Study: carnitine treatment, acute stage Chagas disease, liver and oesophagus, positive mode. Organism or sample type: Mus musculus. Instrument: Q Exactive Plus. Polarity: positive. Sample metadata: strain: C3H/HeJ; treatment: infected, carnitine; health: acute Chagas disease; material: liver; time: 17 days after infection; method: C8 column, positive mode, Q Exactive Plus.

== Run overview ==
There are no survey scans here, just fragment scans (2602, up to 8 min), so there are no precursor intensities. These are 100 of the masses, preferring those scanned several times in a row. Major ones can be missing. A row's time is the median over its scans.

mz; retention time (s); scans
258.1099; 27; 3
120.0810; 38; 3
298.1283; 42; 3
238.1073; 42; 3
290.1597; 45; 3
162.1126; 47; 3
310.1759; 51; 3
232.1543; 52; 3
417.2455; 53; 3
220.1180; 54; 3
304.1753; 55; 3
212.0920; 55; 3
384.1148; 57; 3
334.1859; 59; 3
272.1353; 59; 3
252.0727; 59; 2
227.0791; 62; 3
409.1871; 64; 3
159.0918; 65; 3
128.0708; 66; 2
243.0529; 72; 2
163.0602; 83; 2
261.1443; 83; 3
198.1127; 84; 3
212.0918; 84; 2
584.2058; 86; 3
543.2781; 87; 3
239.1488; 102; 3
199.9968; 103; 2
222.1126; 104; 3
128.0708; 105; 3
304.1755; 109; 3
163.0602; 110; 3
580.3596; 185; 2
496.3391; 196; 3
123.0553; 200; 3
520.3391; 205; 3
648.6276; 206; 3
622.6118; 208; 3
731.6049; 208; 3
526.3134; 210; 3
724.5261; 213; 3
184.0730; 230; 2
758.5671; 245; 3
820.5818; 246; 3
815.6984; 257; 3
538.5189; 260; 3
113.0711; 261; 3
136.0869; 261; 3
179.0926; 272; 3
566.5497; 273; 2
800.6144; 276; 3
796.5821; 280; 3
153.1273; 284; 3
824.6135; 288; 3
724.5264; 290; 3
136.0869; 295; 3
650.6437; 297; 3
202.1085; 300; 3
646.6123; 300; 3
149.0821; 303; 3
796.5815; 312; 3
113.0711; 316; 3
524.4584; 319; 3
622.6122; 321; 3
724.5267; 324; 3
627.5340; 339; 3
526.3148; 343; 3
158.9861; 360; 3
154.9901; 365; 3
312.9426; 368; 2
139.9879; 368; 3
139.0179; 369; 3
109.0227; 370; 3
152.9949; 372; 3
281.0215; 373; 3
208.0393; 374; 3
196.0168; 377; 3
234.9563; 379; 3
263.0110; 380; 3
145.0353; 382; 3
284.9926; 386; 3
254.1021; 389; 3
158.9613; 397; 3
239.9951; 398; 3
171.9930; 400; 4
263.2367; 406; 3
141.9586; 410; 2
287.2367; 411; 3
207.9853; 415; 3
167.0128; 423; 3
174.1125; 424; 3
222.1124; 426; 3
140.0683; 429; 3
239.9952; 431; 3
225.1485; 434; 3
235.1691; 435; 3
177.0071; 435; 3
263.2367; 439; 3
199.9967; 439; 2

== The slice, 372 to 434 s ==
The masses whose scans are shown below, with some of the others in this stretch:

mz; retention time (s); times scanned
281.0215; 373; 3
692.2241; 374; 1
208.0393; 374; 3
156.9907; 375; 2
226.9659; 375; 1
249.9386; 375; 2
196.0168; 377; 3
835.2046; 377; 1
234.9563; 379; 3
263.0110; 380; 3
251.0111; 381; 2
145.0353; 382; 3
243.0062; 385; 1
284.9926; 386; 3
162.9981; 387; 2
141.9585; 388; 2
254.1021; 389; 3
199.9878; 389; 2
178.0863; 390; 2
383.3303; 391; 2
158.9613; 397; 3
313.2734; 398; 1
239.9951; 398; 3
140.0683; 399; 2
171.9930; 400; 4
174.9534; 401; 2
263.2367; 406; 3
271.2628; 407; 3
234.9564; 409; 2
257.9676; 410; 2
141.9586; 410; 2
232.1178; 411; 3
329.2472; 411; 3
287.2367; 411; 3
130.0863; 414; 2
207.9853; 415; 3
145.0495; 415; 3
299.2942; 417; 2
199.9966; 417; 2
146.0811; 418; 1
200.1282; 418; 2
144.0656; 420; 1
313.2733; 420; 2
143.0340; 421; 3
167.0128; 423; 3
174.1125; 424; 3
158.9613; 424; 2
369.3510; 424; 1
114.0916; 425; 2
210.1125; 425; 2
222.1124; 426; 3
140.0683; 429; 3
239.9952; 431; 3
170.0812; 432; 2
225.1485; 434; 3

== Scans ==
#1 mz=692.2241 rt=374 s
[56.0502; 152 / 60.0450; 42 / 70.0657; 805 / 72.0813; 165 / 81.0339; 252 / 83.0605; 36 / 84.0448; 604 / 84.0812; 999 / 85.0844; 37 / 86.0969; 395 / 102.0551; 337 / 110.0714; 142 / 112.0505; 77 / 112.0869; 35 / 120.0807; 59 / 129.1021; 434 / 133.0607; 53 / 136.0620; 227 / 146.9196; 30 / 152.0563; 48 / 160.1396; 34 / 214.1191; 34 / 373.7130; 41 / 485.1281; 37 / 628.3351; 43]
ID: Low-mass fragments fit 120.0807 C8H10N+, 112.0505 C4H6N3O+, 110.0714 C5H8N3+, 102.0551 C4H8NO2+, 86.0969 C5H12N+, 84.0812 C5H10N+, 84.0448 C4H6NO+, 81.0339 C5H5O+, 72.0813 C4H10N+, 70.0657 C4H8N+, 56.0502 C3H6N+. Possible markers: 86.0969 (leucine or isoleucine immonium), 84.0812 (lysine or pipecolate immonium), 84.0448 (glutamate or glutamine fragment).

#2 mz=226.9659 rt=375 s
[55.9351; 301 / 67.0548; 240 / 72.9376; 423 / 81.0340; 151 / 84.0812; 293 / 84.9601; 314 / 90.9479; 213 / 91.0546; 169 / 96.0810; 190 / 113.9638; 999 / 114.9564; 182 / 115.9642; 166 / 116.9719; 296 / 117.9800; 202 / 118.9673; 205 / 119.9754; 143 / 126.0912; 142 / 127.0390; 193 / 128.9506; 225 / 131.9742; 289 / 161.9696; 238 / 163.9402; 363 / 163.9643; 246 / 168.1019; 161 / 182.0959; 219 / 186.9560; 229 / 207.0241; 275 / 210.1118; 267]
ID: No annotation.

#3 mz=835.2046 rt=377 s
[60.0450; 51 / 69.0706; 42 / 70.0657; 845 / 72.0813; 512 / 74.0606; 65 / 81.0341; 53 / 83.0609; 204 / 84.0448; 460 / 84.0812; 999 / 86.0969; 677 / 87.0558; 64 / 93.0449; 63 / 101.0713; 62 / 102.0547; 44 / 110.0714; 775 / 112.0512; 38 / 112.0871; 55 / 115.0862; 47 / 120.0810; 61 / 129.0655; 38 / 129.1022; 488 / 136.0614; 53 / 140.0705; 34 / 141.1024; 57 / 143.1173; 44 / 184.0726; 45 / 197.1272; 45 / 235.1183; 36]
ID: Low-mass fragments fit 120.0810 C8H10N+, 112.0871 C5H10N3+, 110.0714 C5H8N3+, 101.0713 C4H9N2O+, 93.0449 C5H5N2+, 87.0558 C3H7N2O+, 86.0969 C5H12N+, 84.0812 C5H10N+, 84.0448 C4H6NO+, 83.0609 C4H7N2+, 81.0341 C5H5O+, 74.0606 C3H8NO+, 72.0813 C4H10N+, 70.0657 C4H8N+, 60.0450 C2H6NO+. Possible markers: 110.0714 (histidine immonium), 84.0812 (lysine or pipecolate immonium), 84.0448 (glutamate or glutamine fragment).

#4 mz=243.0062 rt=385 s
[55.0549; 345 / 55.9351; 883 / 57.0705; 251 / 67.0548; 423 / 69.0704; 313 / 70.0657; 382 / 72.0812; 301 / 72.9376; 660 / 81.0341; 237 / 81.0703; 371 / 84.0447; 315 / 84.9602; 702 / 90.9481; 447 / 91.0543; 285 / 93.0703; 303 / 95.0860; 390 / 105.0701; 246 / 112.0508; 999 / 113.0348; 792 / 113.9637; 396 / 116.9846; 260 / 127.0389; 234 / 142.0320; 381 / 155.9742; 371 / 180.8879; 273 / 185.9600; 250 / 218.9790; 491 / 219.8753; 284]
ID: Likely inorganic or metal-containing ion.

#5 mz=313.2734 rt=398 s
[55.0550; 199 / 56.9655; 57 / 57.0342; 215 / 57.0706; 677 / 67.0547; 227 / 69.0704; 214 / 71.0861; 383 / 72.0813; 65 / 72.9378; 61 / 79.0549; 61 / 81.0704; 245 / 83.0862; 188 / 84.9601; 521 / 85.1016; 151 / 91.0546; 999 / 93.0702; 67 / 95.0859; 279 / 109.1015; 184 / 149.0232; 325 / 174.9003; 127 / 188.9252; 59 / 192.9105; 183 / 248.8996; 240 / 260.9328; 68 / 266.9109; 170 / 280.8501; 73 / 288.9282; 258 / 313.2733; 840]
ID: Tentatively the lipid MG 16:0 (C19H38O4, [M+H-H2O]+).
Peak formulas, by exact mass: 55.0550 C4H7+; 57.0342 C3H5O+; 57.0706 C4H9+; 67.0547 C5H7+; 69.0704 C5H9+; 71.0861 C5H11+; 79.0549 C6H7+; 81.0704 C6H9+; 83.0862 C6H11+; 85.1016 C6H13+; 91.0546 C7H7+; 93.0702 C7H9+; 95.0859 C7H11+; 109.1015 C8H13+; 313.2733 C19H37O3+ (precursor)

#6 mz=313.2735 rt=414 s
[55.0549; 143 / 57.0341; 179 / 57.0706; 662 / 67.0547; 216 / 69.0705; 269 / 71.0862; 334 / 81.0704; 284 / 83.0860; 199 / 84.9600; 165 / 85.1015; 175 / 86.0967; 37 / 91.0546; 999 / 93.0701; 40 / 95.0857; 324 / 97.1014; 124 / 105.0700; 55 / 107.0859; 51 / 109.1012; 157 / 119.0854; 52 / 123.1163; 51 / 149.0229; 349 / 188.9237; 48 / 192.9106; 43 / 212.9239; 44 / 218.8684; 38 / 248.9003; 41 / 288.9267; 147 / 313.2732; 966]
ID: Composition C19H37O3+; not identified further.
Peak formulas, by exact mass: 55.0549 C4H7+; 57.0341 C3H5O+; 57.0706 C4H9+; 67.0547 C5H7+; 69.0705 C5H9+; 71.0862 C5H11+; 81.0704 C6H9+; 83.0860 C6H11+; 85.1015 C6H13+; 91.0546 C7H7+; 93.0701 C7H9+; 95.0857 C7H11+; 97.1014 C7H13+; 105.0700 C8H9+; 107.0859 C8H11+; 109.1012 C8H13+; 119.0854 C9H11+; 123.1163 C9H15+; 313.2732 C19H37O3+ (precursor)

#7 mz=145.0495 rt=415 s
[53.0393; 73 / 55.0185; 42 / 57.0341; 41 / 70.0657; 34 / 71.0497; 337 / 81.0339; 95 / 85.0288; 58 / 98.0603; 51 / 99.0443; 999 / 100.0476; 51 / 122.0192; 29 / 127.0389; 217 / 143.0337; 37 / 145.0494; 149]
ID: Composition C6H9O4+; not identified further.
Peak formulas, by exact mass: 53.0393 C4H5+ (C2H4O4 lost); 55.0185 C3H3O+ (C3H6O3 lost); 57.0341 C3H5O+ (C3H4O3 lost); 71.0497 C4H7O+ (C2H2O3 lost); 81.0339 C5H5O+ (CH2O2 + H2O lost); 85.0288 C4H5O2+ (C2H4O2 lost); 99.0443 C5H7O2+ (CH2O2 lost); 127.0389 C6H7O3+ (H2O lost); 145.0494 C6H9O4+ (precursor)

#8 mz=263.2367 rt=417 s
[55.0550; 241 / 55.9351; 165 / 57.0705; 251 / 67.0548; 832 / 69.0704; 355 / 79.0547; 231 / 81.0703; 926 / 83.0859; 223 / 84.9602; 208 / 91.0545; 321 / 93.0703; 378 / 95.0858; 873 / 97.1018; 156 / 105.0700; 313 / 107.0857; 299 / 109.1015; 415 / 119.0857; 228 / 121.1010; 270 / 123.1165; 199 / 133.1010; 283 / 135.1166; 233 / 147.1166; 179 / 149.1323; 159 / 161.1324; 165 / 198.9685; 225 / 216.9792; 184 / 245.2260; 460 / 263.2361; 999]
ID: Composition C18H31O+; not identified further. Class: Fatty Acyls.
Peak formulas, by exact mass: 55.0550 C4H7+; 57.0705 C4H9+; 67.0548 C5H7+; 69.0704 C5H9+; 79.0547 C6H7+; 81.0703 C6H9+; 83.0859 C6H11+; 91.0545 C7H7+; 93.0703 C7H9+; 95.0858 C7H11+; 97.1018 C7H13+; 105.0700 C8H9+; 107.0857 C8H11+; 109.1015 C8H13+; 119.0857 C9H11+; 121.1010 C9H13+; 123.1165 C9H15+; 133.1010 C10H13+; 135.1166 C10H15+; 147.1166 C11H15+; 149.1323 C11H17+; 161.1324 C12H17+; 245.2260 C18H29+ (H2O lost); 263.2361 C18H31O+ (precursor)

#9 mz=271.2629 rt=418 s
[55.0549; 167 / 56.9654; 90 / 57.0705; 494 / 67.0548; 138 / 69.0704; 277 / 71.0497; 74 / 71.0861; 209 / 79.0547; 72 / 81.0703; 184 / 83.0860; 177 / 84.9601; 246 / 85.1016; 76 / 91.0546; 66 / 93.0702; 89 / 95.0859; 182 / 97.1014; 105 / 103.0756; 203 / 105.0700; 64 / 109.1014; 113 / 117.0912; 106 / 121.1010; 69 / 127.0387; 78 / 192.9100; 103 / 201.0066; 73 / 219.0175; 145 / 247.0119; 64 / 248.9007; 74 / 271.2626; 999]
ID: Likely formula C17H34O2 ([M+H]+, ion C17H35O2+).
Peak formulas, by exact mass: 55.0549 C4H7+; 57.0705 C4H9+; 67.0548 C5H7+; 69.0704 C5H9+; 71.0497 C4H7O+; 71.0861 C5H11+; 79.0547 C6H7+; 81.0703 C6H9+; 83.0860 C6H11+; 85.1016 C6H13+; 93.0702 C7H9+; 95.0859 C7H11+; 97.1014 C7H13+; 103.0756 C5H11O2+; 109.1014 C8H13+; 117.0912 C6H13O2+; 121.1010 C9H13+; 271.2626 C17H35O2+ (precursor)
Chance of each structure for C17H34O2 [M+H]+: Methyl hexadecanoate, CCCCCCCCCCCCCCCC(=O)OC 0.15; not listed 0.85

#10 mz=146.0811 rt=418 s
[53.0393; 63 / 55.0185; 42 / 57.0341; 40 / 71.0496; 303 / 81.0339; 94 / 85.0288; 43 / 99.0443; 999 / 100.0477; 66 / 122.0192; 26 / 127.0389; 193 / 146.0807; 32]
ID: Composition C6H12NO3+; not identified further.
Peak formulas, by exact mass: 53.0393 C4H5+ (C2H7NO3 lost); 55.0185 C3H3O+ (C3H9NO2 lost); 57.0341 C3H5O+ (C3H7NO2 lost); 71.0496 C4H7O+ (C2H5NO2 lost); 81.0339 C5H5O+; 85.0288 C4H5O2+ (C2H7NO lost); 99.0443 C5H7O2+ (CH5NO lost); 146.0807 C6H12NO3+ (precursor)

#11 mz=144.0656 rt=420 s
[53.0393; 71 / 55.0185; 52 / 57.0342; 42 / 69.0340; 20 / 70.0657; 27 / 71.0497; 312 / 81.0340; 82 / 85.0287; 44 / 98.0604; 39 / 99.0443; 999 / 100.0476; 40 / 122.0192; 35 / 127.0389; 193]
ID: Composition C6H10NO3+; not identified further.
Peak formulas, by exact mass: 53.0393 C4H5+ (C2H5NO3 lost); 55.0185 C3H3O+ (C3H7NO2 lost); 57.0342 C3H5O+ (C3H5NO2 lost); 71.0497 C4H7O+ (C2H3NO2 lost); 81.0340 C5H5O+ (CH5NO2 lost); 85.0287 C4H5O2+ (C2H5NO lost); 99.0443 C5H7O2+ (CH3NO lost); 127.0389 C6H7O3+ (NH3 lost)
Chance of each structure for C6H6O3 [M+NH4]+: 3-hydroxy-5-methylfuran-2-carbaldehyde, Cc1cc(O)c(C=O)o1 0.08; 2-methyl-5-methylenefuran-3,4-dione, C=C1OC(C)C(=O)C1=O 0.07; not listed 0.85

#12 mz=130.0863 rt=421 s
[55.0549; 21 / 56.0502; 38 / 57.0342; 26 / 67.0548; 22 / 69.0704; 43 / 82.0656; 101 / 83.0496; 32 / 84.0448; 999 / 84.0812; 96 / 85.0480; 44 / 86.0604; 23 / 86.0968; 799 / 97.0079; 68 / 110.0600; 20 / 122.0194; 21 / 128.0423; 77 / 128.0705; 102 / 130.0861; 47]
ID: Composition C6H12NO2+; not identified further.
Peak formulas, by exact mass: 69.0704 C5H9+ (CH3NO2 lost); 82.0656 C5H8N+ (CH4O2 lost); 84.0448 C4H6NO+ (C2H6O lost); 84.0812 C5H10N+ (CH2O2 lost); 86.0968 C5H12N+ (CO2 lost); 130.0861 C6H12NO2+ (precursor)

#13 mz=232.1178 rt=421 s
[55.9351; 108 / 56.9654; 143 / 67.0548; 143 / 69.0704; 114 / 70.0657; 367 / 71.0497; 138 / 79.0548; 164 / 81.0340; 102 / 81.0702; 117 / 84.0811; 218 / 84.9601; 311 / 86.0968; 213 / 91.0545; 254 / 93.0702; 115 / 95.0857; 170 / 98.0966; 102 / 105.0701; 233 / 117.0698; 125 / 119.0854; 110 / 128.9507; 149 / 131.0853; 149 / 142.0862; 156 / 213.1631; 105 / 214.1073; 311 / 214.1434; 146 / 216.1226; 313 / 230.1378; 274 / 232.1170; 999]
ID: Tentative composition C10H18NO5+. This ion alone may not settle the call.
Peak formulas, by exact mass: 67.0548 C5H7+; 69.0704 C5H9+; 70.0657 C4H8N+; 71.0497 C4H7O+; 79.0548 C6H7+; 81.0340 C5H5O+; 81.0702 C6H9+; 84.0811 C5H10N+; 86.0968 C5H12N+; 91.0545 C7H7+; 93.0702 C7H9+; 95.0857 C7H11+; 98.0966 C6H12N+; 105.0701 C8H9+; 117.0698 C9H9+; 119.0854 C9H11+; 142.0862 C7H12NO2+ (C3H6O3 lost); 214.1073 C10H16NO4+ (H2O lost); 232.1170 C10H18NO5+ (precursor)

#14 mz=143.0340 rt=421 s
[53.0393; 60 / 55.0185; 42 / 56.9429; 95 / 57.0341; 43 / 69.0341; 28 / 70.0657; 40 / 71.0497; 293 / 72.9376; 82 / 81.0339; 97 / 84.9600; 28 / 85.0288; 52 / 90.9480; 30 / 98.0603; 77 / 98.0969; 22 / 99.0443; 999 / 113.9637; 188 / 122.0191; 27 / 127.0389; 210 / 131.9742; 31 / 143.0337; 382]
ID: Composition C6H7O4+; not identified further.
Peak formulas, by exact mass: 53.0393 C4H5+ (C2H2O4 lost); 55.0185 C3H3O+ (C3H4O3 lost); 57.0341 C3H5O+ (C3H2O3 lost); 71.0497 C4H7O+ (C2O3 lost); 81.0339 C5H5O+ (CH2O3 lost); 85.0288 C4H5O2+ (C2H2O2 lost); 99.0443 C5H7O2+ (CO2 lost); 143.0337 C6H7O4+ (precursor)

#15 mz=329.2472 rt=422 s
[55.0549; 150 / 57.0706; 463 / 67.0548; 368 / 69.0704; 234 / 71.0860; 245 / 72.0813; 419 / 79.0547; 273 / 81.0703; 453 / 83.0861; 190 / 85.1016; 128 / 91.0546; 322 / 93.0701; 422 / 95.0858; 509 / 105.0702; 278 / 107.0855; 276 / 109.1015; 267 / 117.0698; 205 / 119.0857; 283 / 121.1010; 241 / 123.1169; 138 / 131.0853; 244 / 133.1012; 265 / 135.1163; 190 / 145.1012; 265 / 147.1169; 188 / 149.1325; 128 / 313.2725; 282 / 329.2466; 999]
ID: Composition C22H33O2+; not identified further.
Peak formulas, by exact mass: 55.0549 C4H7+; 57.0706 C4H9+; 67.0548 C5H7+; 69.0704 C5H9+; 71.0860 C5H11+; 79.0547 C6H7+; 81.0703 C6H9+; 83.0861 C6H11+; 85.1016 C6H13+; 91.0546 C7H7+; 93.0701 C7H9+; 95.0858 C7H11+; 105.0702 C8H9+; 107.0855 C8H11+; 109.1015 C8H13+; 117.0698 C9H9+; 119.0857 C9H11+; 121.1010 C9H13+; 123.1169 C9H15+; 131.0853 C10H11+; 133.1012 C10H13+; 135.1163 C10H15+; 145.1012 C11H13+; 147.1169 C11H15+; 149.1325 C11H17+; 329.2466 C22H33O2+ (precursor)

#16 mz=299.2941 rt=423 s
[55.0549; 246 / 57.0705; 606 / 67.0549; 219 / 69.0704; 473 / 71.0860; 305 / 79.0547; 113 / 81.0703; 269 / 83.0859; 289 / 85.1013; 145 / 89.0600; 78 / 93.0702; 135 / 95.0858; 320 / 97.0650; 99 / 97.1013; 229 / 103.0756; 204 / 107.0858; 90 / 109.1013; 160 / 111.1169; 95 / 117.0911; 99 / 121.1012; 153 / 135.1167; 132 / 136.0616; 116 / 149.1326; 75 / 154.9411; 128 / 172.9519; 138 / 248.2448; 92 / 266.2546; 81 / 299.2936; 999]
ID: Likely formula C19H38O2 ([M+H]+, ion C19H39O2+). Class: Fatty Acyls.
Peak formulas, by exact mass: 55.0549 C4H7+; 57.0705 C4H9+; 67.0549 C5H7+; 69.0704 C5H9+; 71.0860 C5H11+; 79.0547 C6H7+; 81.0703 C6H9+; 83.0859 C6H11+; 85.1013 C6H13+; 93.0702 C7H9+; 95.0858 C7H11+; 97.0650 C6H9O+; 97.1013 C7H13+; 103.0756 C5H11O2+; 107.0858 C8H11+; 109.1013 C8H13+; 111.1169 C8H15+; 117.0911 C6H13O2+; 121.1012 C9H13+; 135.1167 C10H15+; 149.1326 C11H17+; 299.2936 C19H39O2+ (precursor)

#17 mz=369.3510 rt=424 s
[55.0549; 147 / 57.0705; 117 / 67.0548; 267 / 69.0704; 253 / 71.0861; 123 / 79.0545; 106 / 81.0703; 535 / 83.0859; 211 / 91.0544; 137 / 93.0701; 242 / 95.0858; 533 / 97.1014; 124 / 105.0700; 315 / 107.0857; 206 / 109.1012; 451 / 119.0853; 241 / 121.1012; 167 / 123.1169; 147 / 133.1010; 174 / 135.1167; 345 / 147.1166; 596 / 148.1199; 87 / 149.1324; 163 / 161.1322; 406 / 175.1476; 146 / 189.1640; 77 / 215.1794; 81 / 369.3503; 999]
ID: Composition C27H45+; not identified further.
Peak formulas, by exact mass: 55.0549 C4H7+; 57.0705 C4H9+; 67.0548 C5H7+; 69.0704 C5H9+; 71.0861 C5H11+; 79.0545 C6H7+; 81.0703 C6H9+; 83.0859 C6H11+; 91.0544 C7H7+; 93.0701 C7H9+; 95.0858 C7H11+; 97.1014 C7H13+; 105.0700 C8H9+; 107.0857 C8H11+; 109.1012 C8H13+; 119.0853 C9H11+; 121.1012 C9H13+; 123.1169 C9H15+; 133.1010 C10H13+; 135.1167 C10H15+; 147.1166 C11H15+; 149.1324 C11H17+; 161.1322 C12H17+; 175.1476 C13H19+; 189.1640 C14H21+; 215.1794 C16H23+; 369.3503 C27H45+ (precursor)

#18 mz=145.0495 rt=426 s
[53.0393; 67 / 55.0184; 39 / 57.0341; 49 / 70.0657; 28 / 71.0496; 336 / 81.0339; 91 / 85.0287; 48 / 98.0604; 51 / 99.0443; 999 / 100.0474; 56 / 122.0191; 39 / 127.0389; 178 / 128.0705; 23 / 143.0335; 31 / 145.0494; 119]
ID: Composition C6H9O4+; not identified further.
Peak formulas, by exact mass: 53.0393 C4H5+ (C2H4O4 lost); 57.0341 C3H5O+ (C3H4O3 lost); 71.0496 C4H7O+ (C2H2O3 lost); 81.0339 C5H5O+ (CH2O2 + H2O lost); 85.0287 C4H5O2+ (C2H4O2 lost); 99.0443 C5H7O2+ (CH2O2 lost); 127.0389 C6H7O3+ (H2O lost); 145.0494 C6H9O4+ (precursor)

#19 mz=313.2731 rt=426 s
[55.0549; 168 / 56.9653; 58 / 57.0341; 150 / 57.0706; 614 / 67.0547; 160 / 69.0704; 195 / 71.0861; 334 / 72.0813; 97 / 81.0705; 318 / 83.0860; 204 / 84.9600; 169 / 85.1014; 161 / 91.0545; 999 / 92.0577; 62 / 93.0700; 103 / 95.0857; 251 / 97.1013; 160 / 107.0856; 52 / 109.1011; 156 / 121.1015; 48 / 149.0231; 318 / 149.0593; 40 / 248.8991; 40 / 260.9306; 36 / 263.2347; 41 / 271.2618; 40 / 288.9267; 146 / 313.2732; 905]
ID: Composition C19H37O3+; not identified further.
Peak formulas, by exact mass: 55.0549 C4H7+; 57.0341 C3H5O+; 57.0706 C4H9+; 67.0547 C5H7+; 69.0704 C5H9+; 71.0861 C5H11+; 81.0705 C6H9+; 83.0860 C6H11+; 85.1014 C6H13+; 91.0545 C7H7+; 93.0700 C7H9+; 95.0857 C7H11+; 97.1013 C7H13+; 107.0856 C8H11+; 109.1011 C8H13+; 121.1015 C9H13+; 313.2732 C19H37O3+ (precursor)

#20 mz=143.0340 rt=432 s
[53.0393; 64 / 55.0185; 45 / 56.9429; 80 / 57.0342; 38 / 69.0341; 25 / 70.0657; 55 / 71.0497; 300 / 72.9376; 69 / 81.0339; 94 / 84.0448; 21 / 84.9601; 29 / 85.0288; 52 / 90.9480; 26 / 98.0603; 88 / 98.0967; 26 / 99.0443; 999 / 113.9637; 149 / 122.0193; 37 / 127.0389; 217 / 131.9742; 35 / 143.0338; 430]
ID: Composition C6H7O4+; not identified further.
Peak formulas, by exact mass: 53.0393 C4H5+ (C2H2O4 lost); 55.0185 C3H3O+ (C3H4O3 lost); 71.0497 C4H7O+ (C2O3 lost); 81.0339 C5H5O+ (CH2O3 lost); 85.0288 C4H5O2+ (C2H2O2 lost); 99.0443 C5H7O2+ (CO2 lost); 143.0338 C6H7O4+ (precursor)

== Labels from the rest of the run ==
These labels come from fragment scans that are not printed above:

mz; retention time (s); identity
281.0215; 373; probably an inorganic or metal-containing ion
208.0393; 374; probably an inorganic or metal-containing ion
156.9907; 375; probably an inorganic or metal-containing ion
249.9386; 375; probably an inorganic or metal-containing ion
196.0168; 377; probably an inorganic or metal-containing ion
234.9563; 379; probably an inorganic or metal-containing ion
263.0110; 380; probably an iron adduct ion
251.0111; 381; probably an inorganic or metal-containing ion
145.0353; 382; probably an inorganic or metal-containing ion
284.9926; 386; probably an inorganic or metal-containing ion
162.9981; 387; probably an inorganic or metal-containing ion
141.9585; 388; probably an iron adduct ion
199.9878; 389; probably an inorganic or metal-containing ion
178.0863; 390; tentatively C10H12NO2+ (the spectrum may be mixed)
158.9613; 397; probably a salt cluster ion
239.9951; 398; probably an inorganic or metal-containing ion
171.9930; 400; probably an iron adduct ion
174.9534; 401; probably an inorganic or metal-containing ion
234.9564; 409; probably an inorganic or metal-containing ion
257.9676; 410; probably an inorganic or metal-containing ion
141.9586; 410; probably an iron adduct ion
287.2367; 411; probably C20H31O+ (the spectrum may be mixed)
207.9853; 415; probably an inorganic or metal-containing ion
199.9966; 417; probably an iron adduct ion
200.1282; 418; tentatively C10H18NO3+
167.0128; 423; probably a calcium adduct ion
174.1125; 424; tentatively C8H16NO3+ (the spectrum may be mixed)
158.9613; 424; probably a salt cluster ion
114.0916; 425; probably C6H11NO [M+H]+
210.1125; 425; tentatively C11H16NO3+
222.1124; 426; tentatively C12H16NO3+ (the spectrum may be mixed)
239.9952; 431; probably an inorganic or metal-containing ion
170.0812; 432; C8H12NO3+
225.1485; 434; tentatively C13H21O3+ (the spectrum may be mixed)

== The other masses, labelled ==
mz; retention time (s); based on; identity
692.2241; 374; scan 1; unassigned
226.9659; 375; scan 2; unassigned
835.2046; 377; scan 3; unassigned
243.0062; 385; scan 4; probably an inorganic or metal-containing ion
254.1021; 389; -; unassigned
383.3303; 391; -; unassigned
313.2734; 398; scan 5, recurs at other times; tentatively MG 16:0, C19H38O4 [M+H-H2O]+ (perhaps background, or a peak's tail)
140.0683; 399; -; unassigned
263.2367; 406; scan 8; C18H31O+
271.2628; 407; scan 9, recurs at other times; probably C17H34O2 [M+H]+ (perhaps background, or a peak's tail)
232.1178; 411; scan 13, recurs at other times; tentatively C10H18NO5+ (perhaps background, or a peak's tail)
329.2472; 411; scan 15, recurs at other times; C22H33O2+ (perhaps background, or a peak's tail)
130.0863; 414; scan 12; C6H12NO2+
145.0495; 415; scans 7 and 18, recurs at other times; C6H9O4+ (perhaps background, or a peak's tail)
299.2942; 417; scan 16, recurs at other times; probably C19H38O2 [M+H]+ (perhaps background, or a peak's tail)
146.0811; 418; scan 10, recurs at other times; C6H12NO3+ (perhaps background, or a peak's tail)
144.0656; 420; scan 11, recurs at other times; C6H10NO3+ (perhaps background, or a peak's tail)
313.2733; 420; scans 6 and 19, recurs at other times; C19H37O3+ (perhaps background, or a peak's tail)
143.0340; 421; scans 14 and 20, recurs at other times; C6H7O4+ (perhaps background, or a peak's tail)
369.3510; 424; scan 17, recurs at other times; C27H45+ (perhaps background, or a peak's tail)
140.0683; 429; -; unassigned